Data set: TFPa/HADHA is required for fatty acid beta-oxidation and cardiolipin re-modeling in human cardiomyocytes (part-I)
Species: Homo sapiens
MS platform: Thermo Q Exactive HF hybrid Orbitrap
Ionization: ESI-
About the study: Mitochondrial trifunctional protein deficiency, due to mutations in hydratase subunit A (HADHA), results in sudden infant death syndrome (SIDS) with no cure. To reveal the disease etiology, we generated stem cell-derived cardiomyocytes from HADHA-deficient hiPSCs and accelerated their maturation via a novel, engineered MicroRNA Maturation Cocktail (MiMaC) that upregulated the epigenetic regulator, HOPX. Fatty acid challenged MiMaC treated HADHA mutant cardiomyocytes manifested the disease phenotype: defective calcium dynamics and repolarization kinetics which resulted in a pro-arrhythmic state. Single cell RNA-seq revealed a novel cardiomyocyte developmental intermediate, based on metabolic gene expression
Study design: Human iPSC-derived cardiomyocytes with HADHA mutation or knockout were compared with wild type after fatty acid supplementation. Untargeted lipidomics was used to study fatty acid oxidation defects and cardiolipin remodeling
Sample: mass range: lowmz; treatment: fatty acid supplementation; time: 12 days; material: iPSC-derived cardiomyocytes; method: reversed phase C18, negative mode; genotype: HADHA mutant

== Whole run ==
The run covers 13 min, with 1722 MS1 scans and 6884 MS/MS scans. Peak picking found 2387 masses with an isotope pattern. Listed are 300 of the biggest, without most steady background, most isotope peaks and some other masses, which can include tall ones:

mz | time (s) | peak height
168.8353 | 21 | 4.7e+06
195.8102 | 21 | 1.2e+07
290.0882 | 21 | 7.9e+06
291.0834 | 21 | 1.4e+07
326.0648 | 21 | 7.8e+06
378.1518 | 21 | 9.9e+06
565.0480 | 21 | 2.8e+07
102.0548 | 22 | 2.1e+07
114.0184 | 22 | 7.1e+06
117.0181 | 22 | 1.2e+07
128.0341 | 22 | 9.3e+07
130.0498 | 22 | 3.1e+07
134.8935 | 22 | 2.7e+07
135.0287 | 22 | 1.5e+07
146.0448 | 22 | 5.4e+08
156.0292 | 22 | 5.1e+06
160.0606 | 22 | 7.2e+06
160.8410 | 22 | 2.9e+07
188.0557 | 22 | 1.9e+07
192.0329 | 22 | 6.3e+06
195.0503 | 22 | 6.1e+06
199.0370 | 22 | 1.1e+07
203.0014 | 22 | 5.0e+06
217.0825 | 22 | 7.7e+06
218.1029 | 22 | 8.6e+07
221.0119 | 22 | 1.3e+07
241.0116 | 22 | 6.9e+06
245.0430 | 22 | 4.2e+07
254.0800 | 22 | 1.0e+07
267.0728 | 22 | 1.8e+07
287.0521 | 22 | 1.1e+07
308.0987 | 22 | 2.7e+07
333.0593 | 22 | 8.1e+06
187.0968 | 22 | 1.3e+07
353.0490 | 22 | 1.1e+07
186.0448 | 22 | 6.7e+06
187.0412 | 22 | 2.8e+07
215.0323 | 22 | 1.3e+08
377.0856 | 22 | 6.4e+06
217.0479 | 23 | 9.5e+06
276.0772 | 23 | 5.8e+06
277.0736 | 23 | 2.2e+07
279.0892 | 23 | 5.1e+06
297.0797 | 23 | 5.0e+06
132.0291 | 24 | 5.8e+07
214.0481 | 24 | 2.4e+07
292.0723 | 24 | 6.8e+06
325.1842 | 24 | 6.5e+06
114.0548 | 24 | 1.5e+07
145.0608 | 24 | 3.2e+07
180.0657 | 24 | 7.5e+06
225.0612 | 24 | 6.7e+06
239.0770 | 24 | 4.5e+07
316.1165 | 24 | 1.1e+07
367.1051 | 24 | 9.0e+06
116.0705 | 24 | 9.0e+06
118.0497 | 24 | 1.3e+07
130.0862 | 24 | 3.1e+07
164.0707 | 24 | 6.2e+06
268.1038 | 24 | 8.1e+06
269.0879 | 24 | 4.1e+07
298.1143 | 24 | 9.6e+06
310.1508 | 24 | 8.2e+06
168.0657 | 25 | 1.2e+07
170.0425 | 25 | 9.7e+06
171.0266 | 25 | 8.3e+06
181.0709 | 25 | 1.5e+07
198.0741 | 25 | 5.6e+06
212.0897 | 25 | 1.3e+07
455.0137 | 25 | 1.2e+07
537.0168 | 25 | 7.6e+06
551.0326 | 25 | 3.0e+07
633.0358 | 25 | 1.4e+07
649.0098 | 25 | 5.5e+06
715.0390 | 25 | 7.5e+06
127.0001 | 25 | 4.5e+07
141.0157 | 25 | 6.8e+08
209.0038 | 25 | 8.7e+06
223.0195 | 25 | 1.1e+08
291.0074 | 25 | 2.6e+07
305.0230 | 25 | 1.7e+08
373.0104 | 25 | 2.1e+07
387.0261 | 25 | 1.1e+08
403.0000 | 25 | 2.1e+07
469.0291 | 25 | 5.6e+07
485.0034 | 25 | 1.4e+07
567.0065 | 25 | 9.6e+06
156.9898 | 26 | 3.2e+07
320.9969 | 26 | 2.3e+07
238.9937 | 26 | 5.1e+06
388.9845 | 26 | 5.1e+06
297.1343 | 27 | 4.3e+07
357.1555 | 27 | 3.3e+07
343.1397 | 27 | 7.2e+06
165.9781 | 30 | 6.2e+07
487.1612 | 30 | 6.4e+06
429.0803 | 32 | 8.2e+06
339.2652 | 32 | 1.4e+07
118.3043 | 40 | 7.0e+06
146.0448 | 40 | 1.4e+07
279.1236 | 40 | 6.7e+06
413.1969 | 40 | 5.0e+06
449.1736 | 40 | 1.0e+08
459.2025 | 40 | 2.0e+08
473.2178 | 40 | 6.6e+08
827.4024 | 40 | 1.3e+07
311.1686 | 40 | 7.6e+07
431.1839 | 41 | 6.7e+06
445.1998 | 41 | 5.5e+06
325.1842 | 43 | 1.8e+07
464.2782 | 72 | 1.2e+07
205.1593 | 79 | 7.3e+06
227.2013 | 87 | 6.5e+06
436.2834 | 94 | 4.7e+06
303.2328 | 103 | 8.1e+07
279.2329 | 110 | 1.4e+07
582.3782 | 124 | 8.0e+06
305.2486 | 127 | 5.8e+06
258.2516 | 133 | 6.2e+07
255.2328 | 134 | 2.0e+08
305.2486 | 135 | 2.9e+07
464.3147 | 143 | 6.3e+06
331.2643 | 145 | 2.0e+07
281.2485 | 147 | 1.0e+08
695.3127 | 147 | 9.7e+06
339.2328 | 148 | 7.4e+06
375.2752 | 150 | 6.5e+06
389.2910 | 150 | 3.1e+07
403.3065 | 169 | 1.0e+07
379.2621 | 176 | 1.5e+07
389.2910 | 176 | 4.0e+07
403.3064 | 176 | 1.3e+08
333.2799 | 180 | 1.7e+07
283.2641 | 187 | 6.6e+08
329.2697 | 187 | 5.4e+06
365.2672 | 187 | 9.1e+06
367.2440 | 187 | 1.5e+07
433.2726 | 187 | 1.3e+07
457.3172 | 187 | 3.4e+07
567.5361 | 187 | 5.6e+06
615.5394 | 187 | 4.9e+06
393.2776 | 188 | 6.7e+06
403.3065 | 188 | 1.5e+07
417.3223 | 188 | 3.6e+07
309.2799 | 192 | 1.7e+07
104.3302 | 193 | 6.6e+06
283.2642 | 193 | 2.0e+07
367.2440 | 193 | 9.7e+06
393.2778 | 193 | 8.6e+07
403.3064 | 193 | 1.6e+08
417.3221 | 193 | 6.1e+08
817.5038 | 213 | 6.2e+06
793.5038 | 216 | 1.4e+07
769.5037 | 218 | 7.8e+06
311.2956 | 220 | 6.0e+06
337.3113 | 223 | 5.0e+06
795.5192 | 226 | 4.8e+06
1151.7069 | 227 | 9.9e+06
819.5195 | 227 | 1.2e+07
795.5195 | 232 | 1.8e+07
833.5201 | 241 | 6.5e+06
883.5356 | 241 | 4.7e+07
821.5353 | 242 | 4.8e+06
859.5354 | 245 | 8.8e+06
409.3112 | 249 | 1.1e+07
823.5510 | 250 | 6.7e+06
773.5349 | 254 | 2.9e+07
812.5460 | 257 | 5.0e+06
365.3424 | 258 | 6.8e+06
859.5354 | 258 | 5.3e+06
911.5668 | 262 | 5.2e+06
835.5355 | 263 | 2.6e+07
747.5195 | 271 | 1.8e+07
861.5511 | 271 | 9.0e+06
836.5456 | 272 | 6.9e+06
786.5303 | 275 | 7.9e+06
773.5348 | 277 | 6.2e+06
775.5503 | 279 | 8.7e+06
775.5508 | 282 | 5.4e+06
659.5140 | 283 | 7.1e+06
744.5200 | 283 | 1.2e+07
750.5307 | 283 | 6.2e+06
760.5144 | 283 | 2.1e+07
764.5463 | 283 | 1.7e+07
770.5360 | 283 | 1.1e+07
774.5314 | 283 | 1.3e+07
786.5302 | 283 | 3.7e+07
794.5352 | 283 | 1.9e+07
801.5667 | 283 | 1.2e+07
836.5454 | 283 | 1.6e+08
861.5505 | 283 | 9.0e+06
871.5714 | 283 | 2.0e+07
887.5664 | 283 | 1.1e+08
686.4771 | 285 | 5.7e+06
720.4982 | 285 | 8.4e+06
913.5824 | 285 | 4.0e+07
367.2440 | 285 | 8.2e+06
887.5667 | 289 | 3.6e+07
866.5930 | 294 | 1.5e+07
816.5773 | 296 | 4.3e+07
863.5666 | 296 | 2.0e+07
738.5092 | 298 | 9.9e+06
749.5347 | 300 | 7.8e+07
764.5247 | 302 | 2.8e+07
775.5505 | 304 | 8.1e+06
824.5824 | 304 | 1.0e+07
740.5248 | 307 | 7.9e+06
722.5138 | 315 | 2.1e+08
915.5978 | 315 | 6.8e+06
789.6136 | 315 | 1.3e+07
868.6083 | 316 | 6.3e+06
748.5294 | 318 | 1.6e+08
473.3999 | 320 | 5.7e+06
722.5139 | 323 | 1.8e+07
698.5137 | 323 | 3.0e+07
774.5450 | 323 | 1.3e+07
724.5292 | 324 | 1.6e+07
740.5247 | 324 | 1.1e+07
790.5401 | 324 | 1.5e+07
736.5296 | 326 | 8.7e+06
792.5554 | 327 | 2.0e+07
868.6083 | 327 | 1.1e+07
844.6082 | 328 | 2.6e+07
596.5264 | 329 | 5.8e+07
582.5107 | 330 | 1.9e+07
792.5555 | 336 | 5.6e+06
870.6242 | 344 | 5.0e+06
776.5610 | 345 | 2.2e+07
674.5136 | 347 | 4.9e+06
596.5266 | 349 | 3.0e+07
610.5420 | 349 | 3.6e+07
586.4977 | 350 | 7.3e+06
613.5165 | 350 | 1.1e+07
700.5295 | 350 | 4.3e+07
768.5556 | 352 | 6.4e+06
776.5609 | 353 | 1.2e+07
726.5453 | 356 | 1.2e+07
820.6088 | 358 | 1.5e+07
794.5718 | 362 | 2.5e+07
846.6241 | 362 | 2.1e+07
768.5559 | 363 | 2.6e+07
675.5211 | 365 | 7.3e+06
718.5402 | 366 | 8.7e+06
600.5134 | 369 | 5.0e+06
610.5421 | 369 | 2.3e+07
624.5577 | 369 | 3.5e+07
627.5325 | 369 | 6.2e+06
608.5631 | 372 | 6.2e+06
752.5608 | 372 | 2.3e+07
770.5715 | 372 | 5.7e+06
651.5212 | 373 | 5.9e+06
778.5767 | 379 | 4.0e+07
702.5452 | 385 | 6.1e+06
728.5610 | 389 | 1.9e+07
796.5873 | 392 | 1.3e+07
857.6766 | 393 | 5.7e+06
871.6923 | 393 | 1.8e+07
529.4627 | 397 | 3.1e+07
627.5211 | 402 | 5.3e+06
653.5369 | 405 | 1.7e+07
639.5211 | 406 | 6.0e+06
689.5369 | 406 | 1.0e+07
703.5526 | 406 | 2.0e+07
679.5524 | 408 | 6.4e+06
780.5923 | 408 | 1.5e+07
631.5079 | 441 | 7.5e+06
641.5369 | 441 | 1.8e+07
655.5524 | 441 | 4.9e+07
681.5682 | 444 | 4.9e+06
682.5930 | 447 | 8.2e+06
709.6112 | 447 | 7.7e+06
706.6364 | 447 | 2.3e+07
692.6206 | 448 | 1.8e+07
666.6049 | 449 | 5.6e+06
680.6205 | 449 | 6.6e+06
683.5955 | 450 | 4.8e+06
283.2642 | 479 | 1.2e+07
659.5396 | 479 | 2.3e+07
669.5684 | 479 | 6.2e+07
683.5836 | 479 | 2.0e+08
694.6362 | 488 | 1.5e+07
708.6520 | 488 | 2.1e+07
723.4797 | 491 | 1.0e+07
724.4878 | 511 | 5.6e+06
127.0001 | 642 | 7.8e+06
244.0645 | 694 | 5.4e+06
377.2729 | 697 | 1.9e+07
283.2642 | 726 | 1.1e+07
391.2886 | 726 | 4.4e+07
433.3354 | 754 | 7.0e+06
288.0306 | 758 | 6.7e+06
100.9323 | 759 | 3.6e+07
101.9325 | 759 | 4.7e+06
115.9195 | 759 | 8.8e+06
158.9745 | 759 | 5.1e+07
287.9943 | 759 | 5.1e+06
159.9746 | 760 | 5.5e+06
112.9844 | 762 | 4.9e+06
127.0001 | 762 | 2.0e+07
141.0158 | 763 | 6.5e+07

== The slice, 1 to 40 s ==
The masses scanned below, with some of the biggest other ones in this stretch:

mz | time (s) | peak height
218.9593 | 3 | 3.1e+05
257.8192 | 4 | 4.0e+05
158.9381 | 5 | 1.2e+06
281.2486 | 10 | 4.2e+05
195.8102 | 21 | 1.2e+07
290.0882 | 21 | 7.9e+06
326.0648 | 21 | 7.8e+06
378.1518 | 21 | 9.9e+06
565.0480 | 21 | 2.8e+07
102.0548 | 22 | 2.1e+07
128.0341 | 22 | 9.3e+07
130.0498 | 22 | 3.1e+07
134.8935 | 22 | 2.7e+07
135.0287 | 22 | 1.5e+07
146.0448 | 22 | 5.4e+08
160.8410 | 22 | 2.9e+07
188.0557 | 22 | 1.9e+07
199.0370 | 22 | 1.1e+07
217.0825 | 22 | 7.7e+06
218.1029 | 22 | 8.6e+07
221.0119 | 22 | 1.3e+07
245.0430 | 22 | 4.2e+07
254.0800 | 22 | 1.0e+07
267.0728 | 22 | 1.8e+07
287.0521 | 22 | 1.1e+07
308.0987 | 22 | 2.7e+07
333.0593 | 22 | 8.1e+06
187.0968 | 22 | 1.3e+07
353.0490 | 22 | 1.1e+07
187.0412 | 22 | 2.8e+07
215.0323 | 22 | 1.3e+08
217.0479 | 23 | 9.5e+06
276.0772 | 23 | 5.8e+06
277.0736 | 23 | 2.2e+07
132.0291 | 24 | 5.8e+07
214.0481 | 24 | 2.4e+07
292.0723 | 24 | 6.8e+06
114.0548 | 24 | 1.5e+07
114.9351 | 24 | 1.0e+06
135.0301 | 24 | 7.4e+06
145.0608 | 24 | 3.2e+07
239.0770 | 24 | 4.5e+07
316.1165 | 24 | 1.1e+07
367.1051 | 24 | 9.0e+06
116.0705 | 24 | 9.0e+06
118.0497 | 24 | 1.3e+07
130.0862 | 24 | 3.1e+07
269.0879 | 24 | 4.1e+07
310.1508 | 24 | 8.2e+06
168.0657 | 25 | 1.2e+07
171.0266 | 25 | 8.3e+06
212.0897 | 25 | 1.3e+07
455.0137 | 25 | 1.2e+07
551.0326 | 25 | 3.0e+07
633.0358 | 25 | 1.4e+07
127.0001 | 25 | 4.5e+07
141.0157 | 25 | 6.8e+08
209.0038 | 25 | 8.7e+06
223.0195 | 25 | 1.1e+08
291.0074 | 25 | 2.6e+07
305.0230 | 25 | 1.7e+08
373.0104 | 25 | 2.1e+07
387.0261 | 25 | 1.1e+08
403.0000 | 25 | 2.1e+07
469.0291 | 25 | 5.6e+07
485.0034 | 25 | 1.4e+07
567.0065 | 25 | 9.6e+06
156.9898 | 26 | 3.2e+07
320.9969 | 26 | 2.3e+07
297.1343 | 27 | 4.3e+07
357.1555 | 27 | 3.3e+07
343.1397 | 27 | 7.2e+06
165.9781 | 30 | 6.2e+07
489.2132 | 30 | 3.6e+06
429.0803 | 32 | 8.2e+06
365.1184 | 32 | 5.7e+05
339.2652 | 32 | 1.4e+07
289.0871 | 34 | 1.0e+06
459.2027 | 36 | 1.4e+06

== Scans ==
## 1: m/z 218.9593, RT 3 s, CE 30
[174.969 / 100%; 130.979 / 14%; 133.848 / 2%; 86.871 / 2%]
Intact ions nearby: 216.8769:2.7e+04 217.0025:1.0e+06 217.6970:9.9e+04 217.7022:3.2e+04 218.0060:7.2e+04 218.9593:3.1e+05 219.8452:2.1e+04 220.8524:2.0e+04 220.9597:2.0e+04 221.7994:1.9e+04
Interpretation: Likely inorganic or metal-containing ion.

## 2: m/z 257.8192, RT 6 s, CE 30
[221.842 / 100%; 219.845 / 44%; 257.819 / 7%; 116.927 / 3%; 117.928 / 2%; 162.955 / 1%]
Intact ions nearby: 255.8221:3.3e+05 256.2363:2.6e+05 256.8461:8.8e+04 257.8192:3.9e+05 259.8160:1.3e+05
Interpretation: Likely inorganic or metal-containing ion.

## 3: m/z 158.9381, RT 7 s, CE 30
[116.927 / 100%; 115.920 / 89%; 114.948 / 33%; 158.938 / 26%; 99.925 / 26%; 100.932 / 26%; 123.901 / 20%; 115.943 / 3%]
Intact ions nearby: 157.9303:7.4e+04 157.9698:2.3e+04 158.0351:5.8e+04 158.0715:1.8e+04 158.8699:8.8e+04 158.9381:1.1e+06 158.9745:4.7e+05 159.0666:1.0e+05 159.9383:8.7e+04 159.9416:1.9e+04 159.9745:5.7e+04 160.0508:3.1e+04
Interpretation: Likely inorganic or metal-containing ion.

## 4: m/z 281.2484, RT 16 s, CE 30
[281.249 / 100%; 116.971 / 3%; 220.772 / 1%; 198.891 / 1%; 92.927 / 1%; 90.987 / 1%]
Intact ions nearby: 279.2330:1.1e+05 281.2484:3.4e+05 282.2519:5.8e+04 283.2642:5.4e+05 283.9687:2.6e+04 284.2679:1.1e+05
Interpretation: Likely inorganic or metal-containing ion.

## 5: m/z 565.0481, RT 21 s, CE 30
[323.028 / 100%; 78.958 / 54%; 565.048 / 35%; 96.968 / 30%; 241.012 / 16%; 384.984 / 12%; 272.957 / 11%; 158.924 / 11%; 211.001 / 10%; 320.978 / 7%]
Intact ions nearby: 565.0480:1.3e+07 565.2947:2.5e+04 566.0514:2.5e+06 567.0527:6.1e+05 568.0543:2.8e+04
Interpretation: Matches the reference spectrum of Uridine diphosphate glucose. Formula C15H24N2O17P2, ion [M-H]-, structure O=c1nc(O)ccn1C1OC(COP(=O)(O)OP(=O)(O)OC2OC(CO)C(O)C(O)C2O)C(O)C1O. Regioisomers cannot be ruled out by MS2. Compound class: Nucleosides, nucleotides, and analogues / Pyrimidine nucleotides.
Assigned peaks:
- 211.001 C5H8O7P-
- 241.012 C6H10O8P-
- 272.957 C5H7O9P2-
- 320.978 C6H11O11P2-
- 323.028 C9H12N2O9P-
- 384.984 C9H11N2O11P2-
- 565.048 C15H23N2O17P2- (precursor)

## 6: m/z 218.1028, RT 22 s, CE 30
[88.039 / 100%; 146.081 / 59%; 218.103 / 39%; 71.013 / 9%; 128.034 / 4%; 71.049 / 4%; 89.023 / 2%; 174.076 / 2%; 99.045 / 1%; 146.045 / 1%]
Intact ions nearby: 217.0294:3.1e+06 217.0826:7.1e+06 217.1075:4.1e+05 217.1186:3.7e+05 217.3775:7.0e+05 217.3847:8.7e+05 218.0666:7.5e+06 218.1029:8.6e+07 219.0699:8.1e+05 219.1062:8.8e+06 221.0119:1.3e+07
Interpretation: pantothenic acid, CC(C)(CO)C(O)C(=O)NCCC(=O)O; C9H17NO5, [M-H]-. No standard was run.

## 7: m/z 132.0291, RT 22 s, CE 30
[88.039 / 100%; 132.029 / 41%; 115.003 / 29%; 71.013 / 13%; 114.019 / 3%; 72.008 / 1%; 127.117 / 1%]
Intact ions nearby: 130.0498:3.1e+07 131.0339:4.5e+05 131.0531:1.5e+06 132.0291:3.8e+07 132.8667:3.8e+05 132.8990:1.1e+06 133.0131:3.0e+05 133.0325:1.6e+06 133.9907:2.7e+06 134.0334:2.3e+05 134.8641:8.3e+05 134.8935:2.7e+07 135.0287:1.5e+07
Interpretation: Losses from the precursor: NH3 to 115.003, CO2 to 88.039.

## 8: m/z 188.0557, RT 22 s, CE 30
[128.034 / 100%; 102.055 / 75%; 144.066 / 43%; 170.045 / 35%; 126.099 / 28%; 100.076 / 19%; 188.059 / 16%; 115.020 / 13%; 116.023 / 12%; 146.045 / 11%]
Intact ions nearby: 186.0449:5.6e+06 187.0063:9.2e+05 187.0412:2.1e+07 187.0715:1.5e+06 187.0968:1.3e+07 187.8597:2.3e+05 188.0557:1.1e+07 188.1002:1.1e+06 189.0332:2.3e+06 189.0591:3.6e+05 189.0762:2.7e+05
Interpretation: Losses from the precursor: H2O to 170.045, CO2 to 144.066, C2H4O2 to 128.034, C3H2O3 to 102.055.

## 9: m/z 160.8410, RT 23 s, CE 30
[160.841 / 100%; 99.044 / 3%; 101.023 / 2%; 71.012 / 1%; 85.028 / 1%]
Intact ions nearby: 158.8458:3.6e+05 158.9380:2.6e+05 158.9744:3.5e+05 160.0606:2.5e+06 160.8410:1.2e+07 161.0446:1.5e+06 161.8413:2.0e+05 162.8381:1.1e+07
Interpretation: Likely inorganic or metal-containing ion. A better scan would help confirm this.

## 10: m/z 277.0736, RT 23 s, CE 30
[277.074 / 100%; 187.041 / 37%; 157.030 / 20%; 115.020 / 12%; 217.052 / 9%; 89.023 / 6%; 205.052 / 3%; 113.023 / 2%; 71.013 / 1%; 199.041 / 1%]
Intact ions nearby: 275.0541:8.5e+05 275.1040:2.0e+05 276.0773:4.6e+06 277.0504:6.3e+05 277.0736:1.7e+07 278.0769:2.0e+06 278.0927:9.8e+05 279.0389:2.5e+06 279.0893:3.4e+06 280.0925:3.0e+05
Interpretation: Losses from the precursor: C2H4O2 to 217.052, C6H10O5 to 115.020.

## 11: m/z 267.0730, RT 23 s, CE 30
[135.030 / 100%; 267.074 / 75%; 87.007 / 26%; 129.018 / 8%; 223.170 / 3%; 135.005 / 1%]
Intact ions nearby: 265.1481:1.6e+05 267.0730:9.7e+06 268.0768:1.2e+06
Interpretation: Tentative formulas, best first: C9H15O9- 0.19. Losses from the precursor: C5H8O4 to 135.030.

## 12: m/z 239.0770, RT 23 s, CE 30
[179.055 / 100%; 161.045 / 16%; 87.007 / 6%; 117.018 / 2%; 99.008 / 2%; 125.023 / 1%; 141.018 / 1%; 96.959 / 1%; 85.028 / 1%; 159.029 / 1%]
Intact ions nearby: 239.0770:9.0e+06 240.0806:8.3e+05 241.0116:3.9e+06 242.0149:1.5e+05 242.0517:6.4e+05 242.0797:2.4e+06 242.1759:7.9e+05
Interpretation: Likely myo-Inositol, OC1C(O)C(O)C(O)C(O)C1O or a close isomer (C6H12O6, [M+CH3COO]-). Likely class: Organooxygen compounds.
Assigned peaks:
- 161.045 C6H9O5- (loss of C2H6O3)
- 179.055 C6H11O6- (loss of C2H4O2)

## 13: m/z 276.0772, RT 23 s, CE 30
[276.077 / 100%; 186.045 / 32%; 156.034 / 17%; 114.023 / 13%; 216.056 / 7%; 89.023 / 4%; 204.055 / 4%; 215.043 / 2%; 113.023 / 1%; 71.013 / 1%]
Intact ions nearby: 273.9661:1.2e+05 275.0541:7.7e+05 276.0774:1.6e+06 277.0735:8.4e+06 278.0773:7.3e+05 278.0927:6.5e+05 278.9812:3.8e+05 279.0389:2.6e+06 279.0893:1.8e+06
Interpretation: Losses from the precursor: C2H4O2 to 216.056, C6H10O5 to 114.023.

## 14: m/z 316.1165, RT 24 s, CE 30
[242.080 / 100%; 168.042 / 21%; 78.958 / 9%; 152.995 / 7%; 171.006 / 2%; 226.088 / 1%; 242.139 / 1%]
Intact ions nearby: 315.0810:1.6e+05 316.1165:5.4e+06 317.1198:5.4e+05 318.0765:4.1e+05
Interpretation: Glycero-3-phosphocholine, C[N+](C)(C)CCOP(=O)([O-])OCC(O)CO; C8H20NO6P, [M+CH3COO]-. No standard was run. Likely class: Glycerophospholipids.
Assigned peaks:
- 152.995 C3H6O5P- glycerophosphate minus water
- 168.042 C4H11NO4P-
- 242.080 C7H17NO6P- (loss of C3H6O2)
Candidates for C8H20NO6P [M+CH3COO]-, with the chance of each:
- Glycero-3-phosphocholine, C[N+](C)(C)CCOP(=O)([O-])OCC(O)CO 94%
- something else 6%

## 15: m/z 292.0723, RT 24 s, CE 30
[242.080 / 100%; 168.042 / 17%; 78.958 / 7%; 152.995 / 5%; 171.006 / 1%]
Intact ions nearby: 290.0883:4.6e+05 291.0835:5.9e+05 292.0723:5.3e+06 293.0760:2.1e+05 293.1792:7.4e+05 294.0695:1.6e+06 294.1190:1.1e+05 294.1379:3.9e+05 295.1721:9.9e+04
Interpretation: Appears at about the same time as scan 14, and together they fit one molecule, C8H20NO6P, as [M+CH3COO]- there and [M+Cl]- here. Glycero-3-phosphocholine, C[N+](C)(C)CCOP(=O)([O-])OCC(O)CO; C8H20NO6P, [M+Cl]-. No standard was run. Likely class: Glycerophospholipids.
Assigned peaks:
- 152.995 C3H6O5P- glycerophosphate minus water
Candidates for C8H20NO6P [M+Cl]-, with the chance of each:
- Glycero-3-phosphocholine, C[N+](C)(C)CCOP(=O)([O-])OCC(O)CO 93%
- something else 7%

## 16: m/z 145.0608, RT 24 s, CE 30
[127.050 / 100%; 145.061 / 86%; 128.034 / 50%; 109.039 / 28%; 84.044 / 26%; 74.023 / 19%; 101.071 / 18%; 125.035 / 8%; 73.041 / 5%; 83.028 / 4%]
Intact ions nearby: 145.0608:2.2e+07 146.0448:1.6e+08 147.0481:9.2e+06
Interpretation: Losses from the precursor: NH3 to 128.034, H2O to 127.050, 2 H2O to 109.039, CO2 to 101.071.

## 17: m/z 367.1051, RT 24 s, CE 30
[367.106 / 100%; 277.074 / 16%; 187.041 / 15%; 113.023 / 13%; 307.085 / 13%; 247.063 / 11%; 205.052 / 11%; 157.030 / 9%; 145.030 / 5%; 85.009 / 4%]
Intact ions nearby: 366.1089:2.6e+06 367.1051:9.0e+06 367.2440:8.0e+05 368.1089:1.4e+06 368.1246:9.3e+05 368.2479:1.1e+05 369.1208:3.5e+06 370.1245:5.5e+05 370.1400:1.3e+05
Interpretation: Losses from the precursor: C2H4O2 to 307.085, C6H10O5 to 205.052, C6H12O6 to 187.041.

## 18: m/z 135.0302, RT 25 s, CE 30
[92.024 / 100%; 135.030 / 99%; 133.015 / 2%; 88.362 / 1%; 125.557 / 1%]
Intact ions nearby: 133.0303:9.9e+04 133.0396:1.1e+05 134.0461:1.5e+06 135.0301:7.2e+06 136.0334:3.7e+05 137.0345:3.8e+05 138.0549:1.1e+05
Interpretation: Ion formula probably C4H7O5-. A better scan would help confirm this. Much of the strong signal is not assigned to this ion.

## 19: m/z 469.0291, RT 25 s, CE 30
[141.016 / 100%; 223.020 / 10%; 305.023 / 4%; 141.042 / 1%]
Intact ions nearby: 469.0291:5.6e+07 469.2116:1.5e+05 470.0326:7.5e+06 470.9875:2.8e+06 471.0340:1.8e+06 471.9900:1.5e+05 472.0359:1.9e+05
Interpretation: Reads as salt cluster ion (C12H18O12Na5-).

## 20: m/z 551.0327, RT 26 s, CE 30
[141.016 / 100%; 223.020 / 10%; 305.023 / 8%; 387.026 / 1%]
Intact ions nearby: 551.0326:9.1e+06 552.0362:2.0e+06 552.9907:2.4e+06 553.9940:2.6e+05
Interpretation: Reads as salt cluster ion (C14H21O14Na6-).

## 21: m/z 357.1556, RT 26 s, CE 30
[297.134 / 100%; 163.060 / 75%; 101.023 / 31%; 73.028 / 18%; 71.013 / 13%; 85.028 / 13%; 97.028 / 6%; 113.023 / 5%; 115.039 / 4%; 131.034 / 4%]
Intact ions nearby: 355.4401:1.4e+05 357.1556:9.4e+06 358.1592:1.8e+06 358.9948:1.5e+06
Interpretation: Ion C17H25O8-, likely [M+CH3COO]- of C15H22O6; structure open. This ion alone may not settle the call.
Assigned peaks:
- 163.060 C6H11O5-
- 297.134 C15H21O6- (loss of C2H4O2)

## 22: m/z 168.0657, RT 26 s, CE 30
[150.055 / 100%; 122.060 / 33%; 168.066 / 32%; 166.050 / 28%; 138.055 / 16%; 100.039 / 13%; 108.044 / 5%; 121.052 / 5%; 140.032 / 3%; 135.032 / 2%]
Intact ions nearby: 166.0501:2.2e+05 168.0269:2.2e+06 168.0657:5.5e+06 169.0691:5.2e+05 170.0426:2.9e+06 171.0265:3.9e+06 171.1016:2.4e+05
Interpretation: Losses from the precursor: H2O to 150.055, CH2O to 138.055, CH2O2 to 122.060.

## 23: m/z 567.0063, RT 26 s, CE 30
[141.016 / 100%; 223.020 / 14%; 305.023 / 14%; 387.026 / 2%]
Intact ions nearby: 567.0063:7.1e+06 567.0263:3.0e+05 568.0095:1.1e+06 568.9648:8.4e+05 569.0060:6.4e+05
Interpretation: Reads as salt cluster ion (C12H21O16PNa5-).

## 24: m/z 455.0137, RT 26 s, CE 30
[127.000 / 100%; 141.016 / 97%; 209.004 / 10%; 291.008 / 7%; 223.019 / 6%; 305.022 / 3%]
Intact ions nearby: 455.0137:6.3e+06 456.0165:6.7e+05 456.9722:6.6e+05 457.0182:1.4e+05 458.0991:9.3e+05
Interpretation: Reads as magnesium adduct ion (MgC16H15O12S-).

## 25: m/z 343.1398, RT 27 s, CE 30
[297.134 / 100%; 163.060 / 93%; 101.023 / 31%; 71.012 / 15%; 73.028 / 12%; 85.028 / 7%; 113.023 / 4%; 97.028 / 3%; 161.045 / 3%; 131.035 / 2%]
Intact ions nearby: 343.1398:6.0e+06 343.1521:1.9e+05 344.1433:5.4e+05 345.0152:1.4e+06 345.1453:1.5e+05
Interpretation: Elutes with scan 21, and together they fit one molecule, C15H22O6, as [M+CH3COO]- there and [M+HCOO]- here. That would make the ion C16H23O8-.
Assigned peaks:
- 163.060 C6H11O5-
- 297.134 C15H21O6- (loss of CH2O2)

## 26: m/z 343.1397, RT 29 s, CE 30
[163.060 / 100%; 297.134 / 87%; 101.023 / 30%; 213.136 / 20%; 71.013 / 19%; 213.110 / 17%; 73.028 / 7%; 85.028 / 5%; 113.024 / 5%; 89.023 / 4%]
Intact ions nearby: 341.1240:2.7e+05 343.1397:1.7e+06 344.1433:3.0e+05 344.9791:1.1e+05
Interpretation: Elutes with scan 21, and together they fit one molecule, C15H22O6, as [M+CH3COO]- there and [M+HCOO]- here. So this ion is probably C16H23O8-.
Assigned peaks:
- 113.024 C5H5O3-
- 163.060 C6H11O5-
- 297.134 C15H21O6- (loss of CH2O2)

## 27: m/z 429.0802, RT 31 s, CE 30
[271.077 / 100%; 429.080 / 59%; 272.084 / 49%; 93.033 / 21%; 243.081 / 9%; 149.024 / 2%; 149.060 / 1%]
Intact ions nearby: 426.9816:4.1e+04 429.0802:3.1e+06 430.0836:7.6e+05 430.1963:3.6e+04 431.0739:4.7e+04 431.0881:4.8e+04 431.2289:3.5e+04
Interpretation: [M-H]- of C25H18O5S; a weak lead is O=C1C=CC(=C(c2ccc(O)cc2)c2ccccc2S(=O)(=O)Oc2ccccc2)C=C1 or something close to it.
Assigned peaks:
- 243.081 C18H11O-
- 271.077 C19H11O2-
- 272.084 C19H12O2-•
- 429.080 C25H17O5S- (precursor)
Candidates for C25H18O5S [M-H]-, with the chance of each:
- O=C1C=CC(=C(c2ccc(O)cc2)c2ccccc2S(=O)(=O)Oc2ccccc2)C=C1 42%
- O=S1(=O)OC(c2ccc(O)cc2)(c2ccc(O)cc2)c2cccc(-c3ccccc3)c21 (in silico) 3%
- O=S(=O)(O)c1ccc2c(c1)C(c1ccc(O)cc1)(c1ccc(O)cc1)c1ccccc1-2 (in silico) 3%
- something else 52%

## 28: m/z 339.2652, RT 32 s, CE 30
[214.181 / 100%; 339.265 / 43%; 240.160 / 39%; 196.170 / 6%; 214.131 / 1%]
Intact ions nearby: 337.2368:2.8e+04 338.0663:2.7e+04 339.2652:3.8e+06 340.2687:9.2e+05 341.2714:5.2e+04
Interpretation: Likely CUDA (internal standard), O=C(O)CCCCCCCCCCCNC(=O)NC1CCCCC1 or a close isomer (C19H36N2O3, [M-H]-).
Assigned peaks:
- 196.170 C12H22NO-
- 214.181 C12H24NO2-
- 240.160 C13H22NO3- (loss of C6H13N)
- 339.265 C19H35N2O3- (precursor)

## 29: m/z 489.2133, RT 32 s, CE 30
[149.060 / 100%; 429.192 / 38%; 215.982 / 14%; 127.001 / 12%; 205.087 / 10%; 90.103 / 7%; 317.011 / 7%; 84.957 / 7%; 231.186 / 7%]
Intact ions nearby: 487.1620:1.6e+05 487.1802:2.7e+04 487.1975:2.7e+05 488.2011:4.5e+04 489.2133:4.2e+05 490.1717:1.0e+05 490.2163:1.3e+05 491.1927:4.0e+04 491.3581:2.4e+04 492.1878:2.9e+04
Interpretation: Ion formula probably C26H33O9-.

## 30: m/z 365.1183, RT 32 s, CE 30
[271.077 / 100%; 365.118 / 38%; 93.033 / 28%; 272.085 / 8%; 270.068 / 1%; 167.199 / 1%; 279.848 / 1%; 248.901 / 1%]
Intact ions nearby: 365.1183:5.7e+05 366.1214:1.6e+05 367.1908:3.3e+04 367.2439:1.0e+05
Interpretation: Tentative formulas, best first: C20H18ClN4O- 0.32.

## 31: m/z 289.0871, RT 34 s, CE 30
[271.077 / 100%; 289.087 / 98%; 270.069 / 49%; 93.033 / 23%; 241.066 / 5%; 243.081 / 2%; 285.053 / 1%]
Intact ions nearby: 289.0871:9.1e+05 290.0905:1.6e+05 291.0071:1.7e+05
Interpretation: Ion formula probably C19H13O3-.
Assigned peaks:
- 270.069 C19H10O2-•
- 271.077 C19H11O2- (loss of H2O)
- 289.087 C19H13O3- (precursor)

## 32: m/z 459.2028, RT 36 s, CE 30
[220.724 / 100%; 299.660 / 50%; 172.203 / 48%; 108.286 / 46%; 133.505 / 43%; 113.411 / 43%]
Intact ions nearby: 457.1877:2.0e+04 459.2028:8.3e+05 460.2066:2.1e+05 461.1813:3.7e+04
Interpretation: Ion formula probably C25H31O8-. A better scan would help confirm this. Much of the strong signal is not assigned to this ion.

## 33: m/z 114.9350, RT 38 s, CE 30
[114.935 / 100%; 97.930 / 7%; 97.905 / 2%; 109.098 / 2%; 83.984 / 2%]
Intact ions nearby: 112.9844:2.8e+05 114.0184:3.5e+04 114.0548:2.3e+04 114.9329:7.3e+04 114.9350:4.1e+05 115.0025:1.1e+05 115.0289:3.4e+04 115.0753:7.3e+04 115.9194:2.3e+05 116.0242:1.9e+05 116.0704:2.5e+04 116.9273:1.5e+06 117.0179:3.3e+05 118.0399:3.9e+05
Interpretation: Likely inorganic or metal-containing ion.

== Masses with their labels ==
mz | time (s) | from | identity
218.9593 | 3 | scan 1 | probably an inorganic or metal-containing ion
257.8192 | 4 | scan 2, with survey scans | probably an isotope peak of 255.8222
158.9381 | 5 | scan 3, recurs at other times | probably an inorganic or metal-containing ion (perhaps background, or a peak's tail)
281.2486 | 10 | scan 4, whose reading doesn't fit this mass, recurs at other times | unlabelled (perhaps background, or a peak's tail)
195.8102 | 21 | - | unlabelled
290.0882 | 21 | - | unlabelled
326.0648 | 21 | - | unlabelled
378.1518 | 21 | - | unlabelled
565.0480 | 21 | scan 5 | putatively Uridine diphosphate glucose or an isomer, C15H24N2O17P2 [M-H]-
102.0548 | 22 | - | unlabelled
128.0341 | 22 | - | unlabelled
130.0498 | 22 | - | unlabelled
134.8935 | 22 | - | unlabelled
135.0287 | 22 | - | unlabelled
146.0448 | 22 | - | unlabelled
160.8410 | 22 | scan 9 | probably an inorganic or metal-containing ion
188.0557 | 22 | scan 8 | unlabelled
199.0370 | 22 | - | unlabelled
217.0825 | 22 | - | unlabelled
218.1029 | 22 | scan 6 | likely pantothenic acid, C9H17NO5 [M-H]-
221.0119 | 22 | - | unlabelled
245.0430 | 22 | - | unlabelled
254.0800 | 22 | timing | probably [M+Cl]- of the molecule that gives 218.1029 (likely pantothenic acid)
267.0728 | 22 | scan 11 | unlabelled
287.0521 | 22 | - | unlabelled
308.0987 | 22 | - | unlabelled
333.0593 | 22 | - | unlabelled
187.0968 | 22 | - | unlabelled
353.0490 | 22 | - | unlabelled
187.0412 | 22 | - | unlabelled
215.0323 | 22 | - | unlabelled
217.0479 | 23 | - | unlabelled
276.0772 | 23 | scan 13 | unlabelled
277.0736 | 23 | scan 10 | unlabelled
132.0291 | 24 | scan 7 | unlabelled
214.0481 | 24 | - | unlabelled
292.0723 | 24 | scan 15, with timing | probably [M+Cl]- of the molecule that gives 316.1165 (Glycero-3-phosphocholine)
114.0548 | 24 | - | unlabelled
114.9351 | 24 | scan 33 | probably an inorganic or metal-containing ion
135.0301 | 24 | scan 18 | tentatively C4H7O5- (the spectrum may be mixed)
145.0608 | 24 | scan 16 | unlabelled
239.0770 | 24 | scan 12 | likely myo-Inositol or an isomer, C6H12O6 [M+CH3COO]-
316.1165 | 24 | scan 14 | Glycero-3-phosphocholine, C8H20NO6P [M+CH3COO]-
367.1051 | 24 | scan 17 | unlabelled
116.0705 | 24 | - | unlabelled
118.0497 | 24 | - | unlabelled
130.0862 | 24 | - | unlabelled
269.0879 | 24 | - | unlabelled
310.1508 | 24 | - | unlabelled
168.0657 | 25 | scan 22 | unlabelled
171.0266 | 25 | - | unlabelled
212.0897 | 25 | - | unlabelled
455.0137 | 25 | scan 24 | probably a magnesium adduct ion
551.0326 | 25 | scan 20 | probably a salt cluster ion
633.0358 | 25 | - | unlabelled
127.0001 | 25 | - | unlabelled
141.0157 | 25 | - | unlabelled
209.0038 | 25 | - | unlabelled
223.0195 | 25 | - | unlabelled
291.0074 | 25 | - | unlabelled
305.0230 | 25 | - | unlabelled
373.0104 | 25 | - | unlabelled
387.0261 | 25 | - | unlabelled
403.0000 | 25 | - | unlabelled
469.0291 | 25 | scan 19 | probably a salt cluster ion
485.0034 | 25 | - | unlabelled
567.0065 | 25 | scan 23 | probably a salt cluster ion
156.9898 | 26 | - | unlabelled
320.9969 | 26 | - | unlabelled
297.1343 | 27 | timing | probably [M-H]- of the molecule that gives 357.1555 (C15H22O6)
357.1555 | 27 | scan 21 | probably C15H22O6 [M+CH3COO]-
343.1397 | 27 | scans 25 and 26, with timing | probably [M+HCOO]- of the molecule that gives 357.1555 (C15H22O6)
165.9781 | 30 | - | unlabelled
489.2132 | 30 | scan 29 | tentatively C26H33O9-
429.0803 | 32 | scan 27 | tentatively O=C1C=CC(=C(c2ccc(O)cc2)c2ccccc2S(=O)(=O)Oc2ccccc2)C=C1 or an isomer, C25H18O5S [M-H]-, usually a lab contaminant
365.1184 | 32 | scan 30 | unlabelled
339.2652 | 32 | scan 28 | likely CUDA (internal standard) or an isomer, C19H36N2O3 [M-H]-, often an added standard
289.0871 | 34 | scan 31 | tentatively C19H13O3-
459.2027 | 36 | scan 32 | tentatively C25H31O8- (the spectrum may be mixed)

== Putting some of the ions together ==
- At 22 s, 2 masses probably come from one molecule, likely pantothenic acid (C9H17NO5): 218.1029 [M-H]- and 254.0800 [M+Cl]-.
- At 24 s, 2 masses probably come from one molecule, Glycero-3-phosphocholine (C8H20NO6P): 316.1165 [M+CH3COO]- and 292.0723 [M+Cl]-.
- At 27 s, 3 masses probably come from one molecule, C15H22O6: 357.1555 [M+CH3COO]-, 297.1343 [M-H]- and 343.1397 [M+HCOO]-.